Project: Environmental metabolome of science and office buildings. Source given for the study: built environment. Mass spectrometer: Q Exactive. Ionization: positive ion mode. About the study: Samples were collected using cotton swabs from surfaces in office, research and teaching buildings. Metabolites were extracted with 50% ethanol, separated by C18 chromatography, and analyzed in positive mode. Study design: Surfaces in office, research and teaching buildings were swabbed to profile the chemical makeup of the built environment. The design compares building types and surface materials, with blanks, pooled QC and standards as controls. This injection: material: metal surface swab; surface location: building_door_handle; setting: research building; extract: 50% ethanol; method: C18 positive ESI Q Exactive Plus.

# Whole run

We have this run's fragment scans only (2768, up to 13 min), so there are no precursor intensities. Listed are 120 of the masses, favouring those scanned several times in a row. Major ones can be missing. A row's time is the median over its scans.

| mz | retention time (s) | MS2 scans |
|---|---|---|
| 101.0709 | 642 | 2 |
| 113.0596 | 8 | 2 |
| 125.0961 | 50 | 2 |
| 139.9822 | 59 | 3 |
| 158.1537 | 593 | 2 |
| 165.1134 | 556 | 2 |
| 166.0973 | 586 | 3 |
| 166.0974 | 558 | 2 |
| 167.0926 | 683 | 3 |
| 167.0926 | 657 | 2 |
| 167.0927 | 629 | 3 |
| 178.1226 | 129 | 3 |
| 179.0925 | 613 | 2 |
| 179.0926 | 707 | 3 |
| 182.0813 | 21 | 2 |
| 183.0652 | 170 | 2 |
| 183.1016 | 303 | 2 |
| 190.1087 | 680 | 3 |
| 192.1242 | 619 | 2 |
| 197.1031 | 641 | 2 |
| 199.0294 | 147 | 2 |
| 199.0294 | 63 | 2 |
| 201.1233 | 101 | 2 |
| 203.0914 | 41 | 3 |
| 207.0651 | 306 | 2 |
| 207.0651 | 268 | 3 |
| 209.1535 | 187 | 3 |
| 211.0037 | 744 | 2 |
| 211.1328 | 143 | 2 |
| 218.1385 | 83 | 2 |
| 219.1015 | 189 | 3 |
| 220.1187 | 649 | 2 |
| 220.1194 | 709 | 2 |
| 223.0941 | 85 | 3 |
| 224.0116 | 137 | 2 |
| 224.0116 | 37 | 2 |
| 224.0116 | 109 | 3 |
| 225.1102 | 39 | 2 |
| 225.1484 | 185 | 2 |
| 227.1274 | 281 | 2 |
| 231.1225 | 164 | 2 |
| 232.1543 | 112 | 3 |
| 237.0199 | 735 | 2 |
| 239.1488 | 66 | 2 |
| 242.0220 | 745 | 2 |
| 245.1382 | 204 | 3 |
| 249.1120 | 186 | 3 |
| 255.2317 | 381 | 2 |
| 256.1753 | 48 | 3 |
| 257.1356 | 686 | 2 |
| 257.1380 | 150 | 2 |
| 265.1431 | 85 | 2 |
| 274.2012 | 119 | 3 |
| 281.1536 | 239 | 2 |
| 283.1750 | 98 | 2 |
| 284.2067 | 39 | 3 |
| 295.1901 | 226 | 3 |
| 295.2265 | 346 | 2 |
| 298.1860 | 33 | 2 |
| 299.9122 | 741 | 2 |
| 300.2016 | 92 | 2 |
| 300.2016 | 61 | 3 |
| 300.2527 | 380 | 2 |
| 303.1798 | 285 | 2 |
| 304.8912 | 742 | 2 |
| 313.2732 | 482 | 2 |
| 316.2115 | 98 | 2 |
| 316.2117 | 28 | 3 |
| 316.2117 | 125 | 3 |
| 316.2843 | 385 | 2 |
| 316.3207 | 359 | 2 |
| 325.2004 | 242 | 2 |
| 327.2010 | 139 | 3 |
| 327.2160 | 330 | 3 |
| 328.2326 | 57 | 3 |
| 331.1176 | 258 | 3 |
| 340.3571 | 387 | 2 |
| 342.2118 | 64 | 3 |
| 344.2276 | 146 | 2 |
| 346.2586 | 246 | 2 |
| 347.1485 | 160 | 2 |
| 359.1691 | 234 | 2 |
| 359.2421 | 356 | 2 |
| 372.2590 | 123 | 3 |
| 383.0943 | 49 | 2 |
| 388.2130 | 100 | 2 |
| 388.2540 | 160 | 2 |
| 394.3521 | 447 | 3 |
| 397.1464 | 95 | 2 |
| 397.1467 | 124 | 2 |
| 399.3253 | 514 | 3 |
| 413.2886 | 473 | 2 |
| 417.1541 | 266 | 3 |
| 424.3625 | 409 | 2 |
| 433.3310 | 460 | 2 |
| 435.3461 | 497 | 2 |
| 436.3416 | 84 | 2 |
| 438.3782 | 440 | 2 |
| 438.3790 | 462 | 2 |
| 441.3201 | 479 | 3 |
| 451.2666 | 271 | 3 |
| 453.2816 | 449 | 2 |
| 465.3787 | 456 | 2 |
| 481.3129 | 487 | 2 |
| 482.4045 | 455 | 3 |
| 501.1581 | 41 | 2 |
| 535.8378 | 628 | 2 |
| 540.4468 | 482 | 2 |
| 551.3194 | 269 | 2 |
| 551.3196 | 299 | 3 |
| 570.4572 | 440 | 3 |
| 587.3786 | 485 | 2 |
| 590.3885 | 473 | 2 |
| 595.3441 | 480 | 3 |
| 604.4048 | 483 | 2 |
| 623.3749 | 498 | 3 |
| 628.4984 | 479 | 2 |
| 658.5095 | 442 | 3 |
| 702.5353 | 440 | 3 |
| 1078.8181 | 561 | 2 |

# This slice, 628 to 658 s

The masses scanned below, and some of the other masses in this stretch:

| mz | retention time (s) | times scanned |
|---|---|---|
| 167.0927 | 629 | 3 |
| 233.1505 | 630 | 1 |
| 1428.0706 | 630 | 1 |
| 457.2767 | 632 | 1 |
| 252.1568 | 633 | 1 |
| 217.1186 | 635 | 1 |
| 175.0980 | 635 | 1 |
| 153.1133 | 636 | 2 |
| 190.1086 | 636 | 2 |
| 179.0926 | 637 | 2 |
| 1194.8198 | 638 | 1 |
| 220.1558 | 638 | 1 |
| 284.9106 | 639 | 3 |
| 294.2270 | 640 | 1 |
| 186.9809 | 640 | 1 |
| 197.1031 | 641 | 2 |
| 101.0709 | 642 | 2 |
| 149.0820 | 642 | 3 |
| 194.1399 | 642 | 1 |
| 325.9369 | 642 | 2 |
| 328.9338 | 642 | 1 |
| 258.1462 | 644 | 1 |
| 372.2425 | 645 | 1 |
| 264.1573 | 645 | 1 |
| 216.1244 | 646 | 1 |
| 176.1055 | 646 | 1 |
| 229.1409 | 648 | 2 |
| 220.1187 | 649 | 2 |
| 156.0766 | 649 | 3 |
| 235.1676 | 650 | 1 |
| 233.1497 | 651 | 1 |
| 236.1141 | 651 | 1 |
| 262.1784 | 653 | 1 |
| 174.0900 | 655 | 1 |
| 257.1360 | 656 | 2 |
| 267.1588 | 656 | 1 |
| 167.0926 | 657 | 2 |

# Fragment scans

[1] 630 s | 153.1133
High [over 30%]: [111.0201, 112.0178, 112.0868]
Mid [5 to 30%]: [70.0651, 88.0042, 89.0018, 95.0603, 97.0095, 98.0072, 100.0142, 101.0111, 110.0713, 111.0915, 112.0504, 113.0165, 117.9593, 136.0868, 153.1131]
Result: Ion formula C7H13N4+; adduct and structure open. This scan alone may not settle the call. Much of the strong signal is not assigned to this ion.

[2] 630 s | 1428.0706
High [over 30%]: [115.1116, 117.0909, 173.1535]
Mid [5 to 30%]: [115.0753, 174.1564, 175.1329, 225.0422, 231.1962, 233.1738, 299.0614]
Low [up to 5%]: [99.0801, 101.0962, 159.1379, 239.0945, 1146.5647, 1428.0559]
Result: Fragments with one fitting formula: 173.1535 C10H21O2+, 117.0909 C6H13O2+, 115.1116 C7H15O+, 115.0753 C6H11O2+. No confident formula. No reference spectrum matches.

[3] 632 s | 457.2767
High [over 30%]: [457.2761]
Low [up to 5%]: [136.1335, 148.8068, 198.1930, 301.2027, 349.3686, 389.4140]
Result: Ion formula C22H42NaO8+; adduct and structure open. Another ion of the same compound would help confirm this.

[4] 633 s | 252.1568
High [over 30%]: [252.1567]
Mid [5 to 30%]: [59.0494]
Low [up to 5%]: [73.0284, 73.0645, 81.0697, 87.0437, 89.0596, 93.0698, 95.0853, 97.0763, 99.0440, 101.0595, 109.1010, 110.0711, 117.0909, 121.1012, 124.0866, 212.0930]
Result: Fragments with one fitting formula: 117.0909 C6H13O2+, 109.1010 C8H13+, 101.0595 C5H9O2+, 99.0440 C5H7O2+, 95.0853 C7H11+, 89.0596 C4H9O2+, 87.0437 C4H7O2+, 81.0697 C6H9+, 73.0645 C4H9O+, 73.0284 C3H5O2+, 59.0494 C3H7O+. No confident formula. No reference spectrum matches.

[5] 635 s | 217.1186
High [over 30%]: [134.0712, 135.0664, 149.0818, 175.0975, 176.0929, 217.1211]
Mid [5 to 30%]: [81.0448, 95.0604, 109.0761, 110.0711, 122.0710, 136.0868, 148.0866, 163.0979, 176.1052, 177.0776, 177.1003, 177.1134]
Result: Ion formula probably C10H13N6+.
Peak assignments:
217.1211 C10H13N6+ (precursor)
177.1003 C8H11N5+•
176.1052 C9H12N4+•
176.0929 C8H10N5+ loss of C2H3N
175.0975 C9H11N4+ loss of CH2N2
163.0979 C8H11N4+ loss of C2H2N2
149.0818 C7H9N4+ loss of C3H4N2
148.0866 C8H10N3+ loss of C2H3N3
136.0868 C7H10N3+ loss of C3H3N3
135.0664 C6H7N4+ loss of C4H6N2
134.0712 C7H8N3+ loss of C3H5N3
122.0710 C6H8N3+ loss of C4H5N3
110.0711 C5H8N3+
109.0761 C6H9N2+
95.0604 C5H7N2+
81.0448 C4H5N2+

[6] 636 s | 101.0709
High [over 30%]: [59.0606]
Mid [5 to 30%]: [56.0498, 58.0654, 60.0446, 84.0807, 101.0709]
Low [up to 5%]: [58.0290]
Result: Ion C4H9N2O+, likely [M+H]+ of C4H8N2O; structure open.
Peak assignments:
101.0709 C4H9N2O+ (precursor)
60.0446 C2H6NO+ loss of C2H3N
59.0606 C2H7N2+ loss of C2H2O
58.0654 C3H8N+ loss of HNCO
56.0498 C3H6N+ loss of CH3NO

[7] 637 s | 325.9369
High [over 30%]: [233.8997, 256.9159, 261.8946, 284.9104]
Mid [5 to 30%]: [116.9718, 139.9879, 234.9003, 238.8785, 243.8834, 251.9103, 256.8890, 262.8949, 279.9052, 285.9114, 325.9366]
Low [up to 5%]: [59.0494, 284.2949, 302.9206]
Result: Reads as inorganic or metal-containing ion.

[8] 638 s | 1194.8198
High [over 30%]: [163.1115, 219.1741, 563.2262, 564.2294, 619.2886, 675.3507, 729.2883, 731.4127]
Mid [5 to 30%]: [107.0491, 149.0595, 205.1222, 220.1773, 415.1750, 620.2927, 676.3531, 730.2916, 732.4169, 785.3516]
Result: [M+NH4]+ of C73H108O12, probably Antioxidant 1010, CC(C)(C)c1cc(CCC(=O)OCC(COC(=O)CCc2cc(C(C)(C)C)c(O)c(C(C)(C)C)c2)(COC(=O)CCc2cc(C(C)(C)C)c(O)c(C(C)(C)C)c2)COC(=O)CCc2cc(C(C)(C)C)c(O)c(C(C)(C)C)c2)cc(C(C)(C)C)c1O.
Ranked candidates for C73H108O12 [M+NH4]+:
Antioxidant 1010, CC(C)(C)c1cc(CCC(=O)OCC(COC(=O)CCc2cc(C(C)(C)C)c(O)c(C(C)(C)C)c2)(COC(=O)CCc2cc(C(C)(C)C)c(O)c(C(C)(C)C)c2)COC(=O)CCc2cc(C(C)(C)C)c(O)c(C(C)(C)C)c2)cc(C(C)(C)C)c1O: 82%
not listed: 18%
Peak assignments:
785.3516 C45H53O12+
731.4127 C44H59O9+
729.2883 C41H45O12+
675.3507 C40H51O9+
415.1750 C23H27O7+
219.1741 C15H23O+ from *Cc1cc(C(C)(C)C)c(O)c(C(C)(C)C)c1
205.1222 C13H17O2+
163.1115 C11H15O+
149.0595 C9H9O2+
107.0491 C7H7O+ hydroxybenzyl

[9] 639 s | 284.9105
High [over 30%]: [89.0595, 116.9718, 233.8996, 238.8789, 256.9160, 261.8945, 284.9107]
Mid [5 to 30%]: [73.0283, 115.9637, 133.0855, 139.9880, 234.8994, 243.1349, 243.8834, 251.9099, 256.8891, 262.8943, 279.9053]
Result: Reads as inorganic or metal-containing ion.

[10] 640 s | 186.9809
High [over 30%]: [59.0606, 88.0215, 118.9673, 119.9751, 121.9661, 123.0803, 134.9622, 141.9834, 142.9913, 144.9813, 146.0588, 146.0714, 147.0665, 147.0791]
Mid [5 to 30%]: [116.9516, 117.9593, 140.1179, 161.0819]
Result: Reads as inorganic or metal-containing ion. This scan alone may not settle the call.

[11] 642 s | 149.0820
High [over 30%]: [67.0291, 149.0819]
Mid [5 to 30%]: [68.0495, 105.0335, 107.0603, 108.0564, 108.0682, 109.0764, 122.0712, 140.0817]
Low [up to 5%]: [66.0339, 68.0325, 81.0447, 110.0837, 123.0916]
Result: Ion C7H9N4+, likely [M+H]+ of C7H8N4; structure open.
Ranked candidates for C7H8N4 [M+H]+:
(4,6-Dimethylpyrimidin-2-yl)cyanamide, Cc1cc(C)nc(NC#N)n1: 9%
(2,6-dimethylpyrimidin-4-yl)cyanamide, Cc1cc(NC#N)nc(C)n1: 9%
5,7-dimethyl-[1,2,4]triazolo[1,5-a]pyrimidine, Cc1cc(C)n2ncnc2n1: 6%
not listed: 76%
Peak assignments:
149.0819 C7H9N4+ (precursor)
122.0712 C6H8N3+ loss of HCN
109.0764 C6H9N2+ loss of CN2
108.0682 C6H8N2+•
108.0564 C5H6N3+ loss of C2H3N
107.0603 C6H7N2+ loss of CH2N2
68.0495 C4H6N+ loss of C3H3N3
67.0291 C3H3N2+ loss of C4H6N2

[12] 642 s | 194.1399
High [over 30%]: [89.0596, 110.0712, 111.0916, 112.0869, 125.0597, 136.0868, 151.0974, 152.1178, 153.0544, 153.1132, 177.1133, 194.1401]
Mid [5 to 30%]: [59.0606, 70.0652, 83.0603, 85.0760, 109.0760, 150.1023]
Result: Ion formula probably C9H16N5+.
Peak assignments:
194.1401 C9H16N5+ (precursor)
153.1132 C7H13N4+ loss of C2H3N
152.1178 C8H14N3+ loss of CH2N2
151.0974 C7H11N4+ loss of C2H5N
150.1023 C8H12N3+ loss of CH4N2
136.0868 C7H10N3+ loss of C2H6N2
112.0869 C5H10N3+ loss of C4H6N2
111.0916 C6H11N2+ loss of C3H5N3
110.0712 C5H8N3+ loss of C4H8N2
109.0760 C6H9N2+ loss of C3H7N3
85.0760 C4H9N2+
83.0603 C4H7N2+
70.0652 C4H8N+
59.0606 C2H7N2+

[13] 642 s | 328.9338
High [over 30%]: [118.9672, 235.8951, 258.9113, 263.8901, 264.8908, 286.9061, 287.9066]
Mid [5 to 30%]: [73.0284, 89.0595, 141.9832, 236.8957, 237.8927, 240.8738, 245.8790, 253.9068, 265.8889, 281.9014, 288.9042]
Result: Reads as inorganic or metal-containing ion.

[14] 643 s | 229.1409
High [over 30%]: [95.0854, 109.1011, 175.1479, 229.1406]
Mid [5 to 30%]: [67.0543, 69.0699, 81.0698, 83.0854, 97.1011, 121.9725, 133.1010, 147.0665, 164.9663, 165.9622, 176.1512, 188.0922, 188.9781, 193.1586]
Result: No confident formula. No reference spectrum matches.

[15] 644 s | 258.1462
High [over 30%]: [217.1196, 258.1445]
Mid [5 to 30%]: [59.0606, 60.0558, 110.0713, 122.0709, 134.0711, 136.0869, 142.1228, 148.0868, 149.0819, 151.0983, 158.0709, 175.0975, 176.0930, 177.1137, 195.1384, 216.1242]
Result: Ion formula probably C12H16N7+. Another ion of the same compound would help confirm this.
Peak assignments:
258.1445 C12H16N7+ (precursor)
217.1196 C10H13N6+ loss of C2H3N
216.1242 C11H14N5+ loss of CH2N2
176.0930 C8H10N5+ loss of C4H6N2
175.0975 C9H11N4+ loss of C3H5N3
158.0709 C9H8N3+
151.0983 C7H11N4+
149.0819 C7H9N4+
148.0868 C8H10N3+
136.0869 C7H10N3+
134.0711 C7H8N3+
122.0709 C6H8N3+
110.0713 C5H8N3+
59.0606 C2H7N2+

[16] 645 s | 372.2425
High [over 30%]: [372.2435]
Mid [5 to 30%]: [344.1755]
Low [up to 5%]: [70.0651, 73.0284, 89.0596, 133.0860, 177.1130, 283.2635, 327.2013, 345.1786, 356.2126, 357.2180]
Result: Ion formula probably C25H30N3+.

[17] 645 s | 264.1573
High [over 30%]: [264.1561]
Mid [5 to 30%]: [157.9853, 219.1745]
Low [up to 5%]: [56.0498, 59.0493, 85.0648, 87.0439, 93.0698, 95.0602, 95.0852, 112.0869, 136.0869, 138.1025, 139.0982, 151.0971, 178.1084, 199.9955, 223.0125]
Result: Fragments with one fitting formula: 112.0869 C5H10N3+, 95.0852 C7H11+, 93.0698 C7H9+, 87.0439 C4H7O2+, 85.0648 C5H9O+, 59.0493 C3H7O+, 56.0498 C3H6N+. No confident formula. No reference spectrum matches.

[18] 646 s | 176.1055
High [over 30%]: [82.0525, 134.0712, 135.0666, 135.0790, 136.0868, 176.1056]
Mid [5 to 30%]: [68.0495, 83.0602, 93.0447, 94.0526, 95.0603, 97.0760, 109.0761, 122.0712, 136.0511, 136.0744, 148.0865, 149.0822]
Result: Fragments with one fitting formula: 149.0822 C7H9N4+, 148.0865 C8H10N3+, 136.0868 C7H10N3+, 135.0666 C6H7N4+, 134.0712 C7H8N3+, 122.0712 C6H8N3+, 109.0761 C6H9N2+, 68.0495 C4H6N+. No confident formula. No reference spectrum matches.

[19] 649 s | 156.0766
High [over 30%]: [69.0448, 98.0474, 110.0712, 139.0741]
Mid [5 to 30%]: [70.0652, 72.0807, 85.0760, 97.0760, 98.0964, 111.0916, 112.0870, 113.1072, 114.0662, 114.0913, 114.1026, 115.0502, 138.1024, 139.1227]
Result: [M+H]+ of C6H9N3O2, probably histidine, NC(Cc1c[nH]cn1)C(=O)O.
Ranked candidates for C6H9N3O2 [M+H]+:
histidine, NC(Cc1c[nH]cn1)C(=O)O: 76%
not listed: 24%
Peak assignments:
139.0741 C6H9N3O+•
115.0502 C4H7N2O2+ loss of C2H3N
114.0662 C4H8N3O+ loss of C2H2O
112.0870 C5H10N3+ loss of CO2
110.0712 C5H8N3+ histidine immonium
97.0760 C5H9N2+ loss of CHNO2
85.0760 C4H9N2+ loss of C2HNO2
72.0807 C4H10N+ loss of C2N2O2
70.0652 C4H8N+ loss of C2H2N2O2
69.0448 C3H5N2+ loss of C3H5NO2

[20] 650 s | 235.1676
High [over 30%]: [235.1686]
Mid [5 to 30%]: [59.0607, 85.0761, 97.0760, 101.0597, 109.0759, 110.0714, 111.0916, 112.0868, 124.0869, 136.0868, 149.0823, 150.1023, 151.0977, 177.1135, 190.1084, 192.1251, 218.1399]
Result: Mass differences fit NH3 to 218.1399. Fragments with one fitting formula: 151.0977 C7H11N4+, 150.1023 C8H12N3+, 149.0823 C7H9N4+, 136.0868 C7H10N3+, 124.0869 C6H10N3+, 112.0868 C5H10N3+, 110.0714 C5H8N3+, 101.0597 C5H9O2+, 85.0761 C4H9N2+, 59.0607 C2H7N2+. Commonly read as 110.0714 (histidine immonium), though other structures fit. No confident formula. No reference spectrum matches.

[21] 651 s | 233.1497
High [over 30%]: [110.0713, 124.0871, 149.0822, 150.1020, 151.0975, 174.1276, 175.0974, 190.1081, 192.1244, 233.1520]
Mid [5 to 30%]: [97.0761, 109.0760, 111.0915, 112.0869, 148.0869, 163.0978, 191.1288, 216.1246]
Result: Ion formula probably C11H17N6+. This spectrum alone may not be enough to confirm it.
Peak assignments:
233.1520 C11H17N6+ (precursor)
216.1246 C11H14N5+ loss of NH3
192.1244 C9H14N5+ loss of C2H3N
191.1288 C10H15N4+ loss of CH2N2
190.1081 C9H12N5+ loss of C2H5N
175.0974 C9H11N4+ loss of C2H6N2
163.0978 C8H11N4+ loss of C3H6N2
151.0975 C7H11N4+ loss of C4H6N2
150.1020 C8H12N3+ loss of C3H5N3
149.0822 C7H9N4+ loss of C4H8N2
148.0869 C8H10N3+ loss of C3H7N3
124.0871 C6H10N3+
112.0869 C5H10N3+
111.0915 C6H11N2+
110.0713 C5H8N3+
109.0760 C6H9N2+
97.0761 C5H9N2+

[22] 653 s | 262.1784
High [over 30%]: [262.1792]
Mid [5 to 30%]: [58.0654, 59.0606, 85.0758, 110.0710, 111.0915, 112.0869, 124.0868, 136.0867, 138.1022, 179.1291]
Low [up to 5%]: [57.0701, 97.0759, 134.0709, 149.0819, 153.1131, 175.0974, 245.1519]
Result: Mass differences fit NH3 to 245.1519. Fragments with one fitting formula: 153.1131 C7H13N4+, 149.0819 C7H9N4+, 112.0869 C5H10N3+, 111.0915 C6H11N2+, 97.0759 C5H9N2+, 85.0758 C4H9N2+, 59.0606 C2H7N2+, 58.0654 C3H8N+, 57.0701 C4H9+. No confident formula. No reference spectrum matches.

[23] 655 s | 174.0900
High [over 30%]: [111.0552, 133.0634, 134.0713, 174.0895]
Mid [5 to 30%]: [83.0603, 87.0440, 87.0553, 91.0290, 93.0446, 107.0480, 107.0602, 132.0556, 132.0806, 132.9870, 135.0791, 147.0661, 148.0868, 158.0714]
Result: Fragments with one fitting formula: 158.0714 C9H8N3+, 147.0661 C7H7N4+, 134.0713 C7H8N3+, 132.0806 C9H10N+, 132.0556 C7H6N3+, 107.0602 C6H7N2+. No confident formula. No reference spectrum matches.

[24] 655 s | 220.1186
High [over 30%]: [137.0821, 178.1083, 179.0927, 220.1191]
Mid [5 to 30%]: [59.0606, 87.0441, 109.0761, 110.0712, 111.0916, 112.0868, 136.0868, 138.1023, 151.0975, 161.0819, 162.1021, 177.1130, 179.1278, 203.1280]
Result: Ion formula probably C10H14N5O+.
Peak assignments:
220.1191 C10H14N5O+ (precursor)
179.0927 C8H11N4O+ loss of C2H3N
178.1083 C8H12N5+ loss of C2H2O
162.1021 C9H12N3+ loss of CH2N2O
161.0819 C8H9N4+ loss of C2H5NO
151.0975 C7H11N4+ loss of C3H3NO
138.1023 C7H12N3+ loss of C3H2N2O
137.0821 C6H9N4+ loss of C4H5NO
136.0868 C7H10N3+ loss of C3H4N2O
112.0868 C5H10N3+
111.0916 C6H11N2+
110.0712 C5H8N3+
109.0761 C6H9N2+
59.0606 C2H7N2+

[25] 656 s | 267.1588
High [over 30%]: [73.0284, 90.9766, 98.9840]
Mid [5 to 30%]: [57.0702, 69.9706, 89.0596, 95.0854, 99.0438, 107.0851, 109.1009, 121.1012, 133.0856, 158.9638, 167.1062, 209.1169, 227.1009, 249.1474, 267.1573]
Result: Mass differences fit H2O to 249.1474. Fragments with one fitting formula: 133.0856 C6H13O3+, 121.1012 C9H13+, 109.1009 C8H13+, 107.0851 C8H11+, 99.0438 C5H7O2+, 95.0854 C7H11+, 89.0596 C4H9O2+, 73.0284 C3H5O2+, 57.0702 C4H9+. Commonly read as 89.0596 (polyethylene glycol unit), though other structures fit. No confident formula. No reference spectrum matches.

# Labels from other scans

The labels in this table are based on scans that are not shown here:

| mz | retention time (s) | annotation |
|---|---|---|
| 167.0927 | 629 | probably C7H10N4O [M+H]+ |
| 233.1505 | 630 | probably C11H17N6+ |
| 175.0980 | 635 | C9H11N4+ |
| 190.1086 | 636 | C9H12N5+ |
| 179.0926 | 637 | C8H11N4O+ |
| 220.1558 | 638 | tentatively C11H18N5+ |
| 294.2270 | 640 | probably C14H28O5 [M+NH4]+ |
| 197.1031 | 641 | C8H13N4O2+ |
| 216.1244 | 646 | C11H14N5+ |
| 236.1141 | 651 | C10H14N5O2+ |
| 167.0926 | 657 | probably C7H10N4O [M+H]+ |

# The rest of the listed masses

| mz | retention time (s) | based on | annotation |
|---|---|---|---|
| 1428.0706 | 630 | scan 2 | unassigned |
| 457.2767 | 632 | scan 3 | probably C22H42NaO8+ |
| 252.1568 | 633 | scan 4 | unassigned |
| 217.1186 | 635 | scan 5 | tentatively C10H13N6+ |
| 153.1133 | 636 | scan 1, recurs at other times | probably C7H13N4+ (the spectrum may be mixed) (perhaps background, or a peak's tail) |
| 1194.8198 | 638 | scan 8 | likely Antioxidant 1010, C73H108O12 [M+NH4]+, usually a lab contaminant |
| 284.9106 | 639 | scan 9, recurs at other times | probably an inorganic or metal-containing ion (perhaps background, or a peak's tail) |
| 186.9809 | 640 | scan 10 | probably an inorganic or metal-containing ion |
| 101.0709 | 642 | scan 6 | probably C4H8N2O [M+H]+ |
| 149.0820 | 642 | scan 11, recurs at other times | probably C7H8N4 [M+H]+ (perhaps background, or a peak's tail) |
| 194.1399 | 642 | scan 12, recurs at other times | tentatively C9H16N5+ (perhaps background, or a peak's tail) |
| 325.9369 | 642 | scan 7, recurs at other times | probably an inorganic or metal-containing ion (perhaps background, or a peak's tail) |
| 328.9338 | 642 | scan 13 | probably an inorganic or metal-containing ion |
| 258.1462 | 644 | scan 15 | tentatively C12H16N7+ |
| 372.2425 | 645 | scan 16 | tentatively C25H30N3+ |
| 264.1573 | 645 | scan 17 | unassigned |
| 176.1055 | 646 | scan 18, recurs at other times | unassigned (perhaps background, or a peak's tail) |
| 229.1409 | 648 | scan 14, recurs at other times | unassigned (perhaps background, or a peak's tail) |
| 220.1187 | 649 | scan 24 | tentatively C10H14N5O+ |
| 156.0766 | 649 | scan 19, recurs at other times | likely histidine, C6H9N3O2 [M+H]+ (perhaps background, or a peak's tail) |
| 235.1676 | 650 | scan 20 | unassigned |
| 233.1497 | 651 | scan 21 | tentatively C11H17N6+ |
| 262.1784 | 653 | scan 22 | unassigned |
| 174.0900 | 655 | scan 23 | unassigned |
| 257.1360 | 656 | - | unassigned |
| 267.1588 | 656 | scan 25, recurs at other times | unassigned (perhaps background, or a peak's tail) |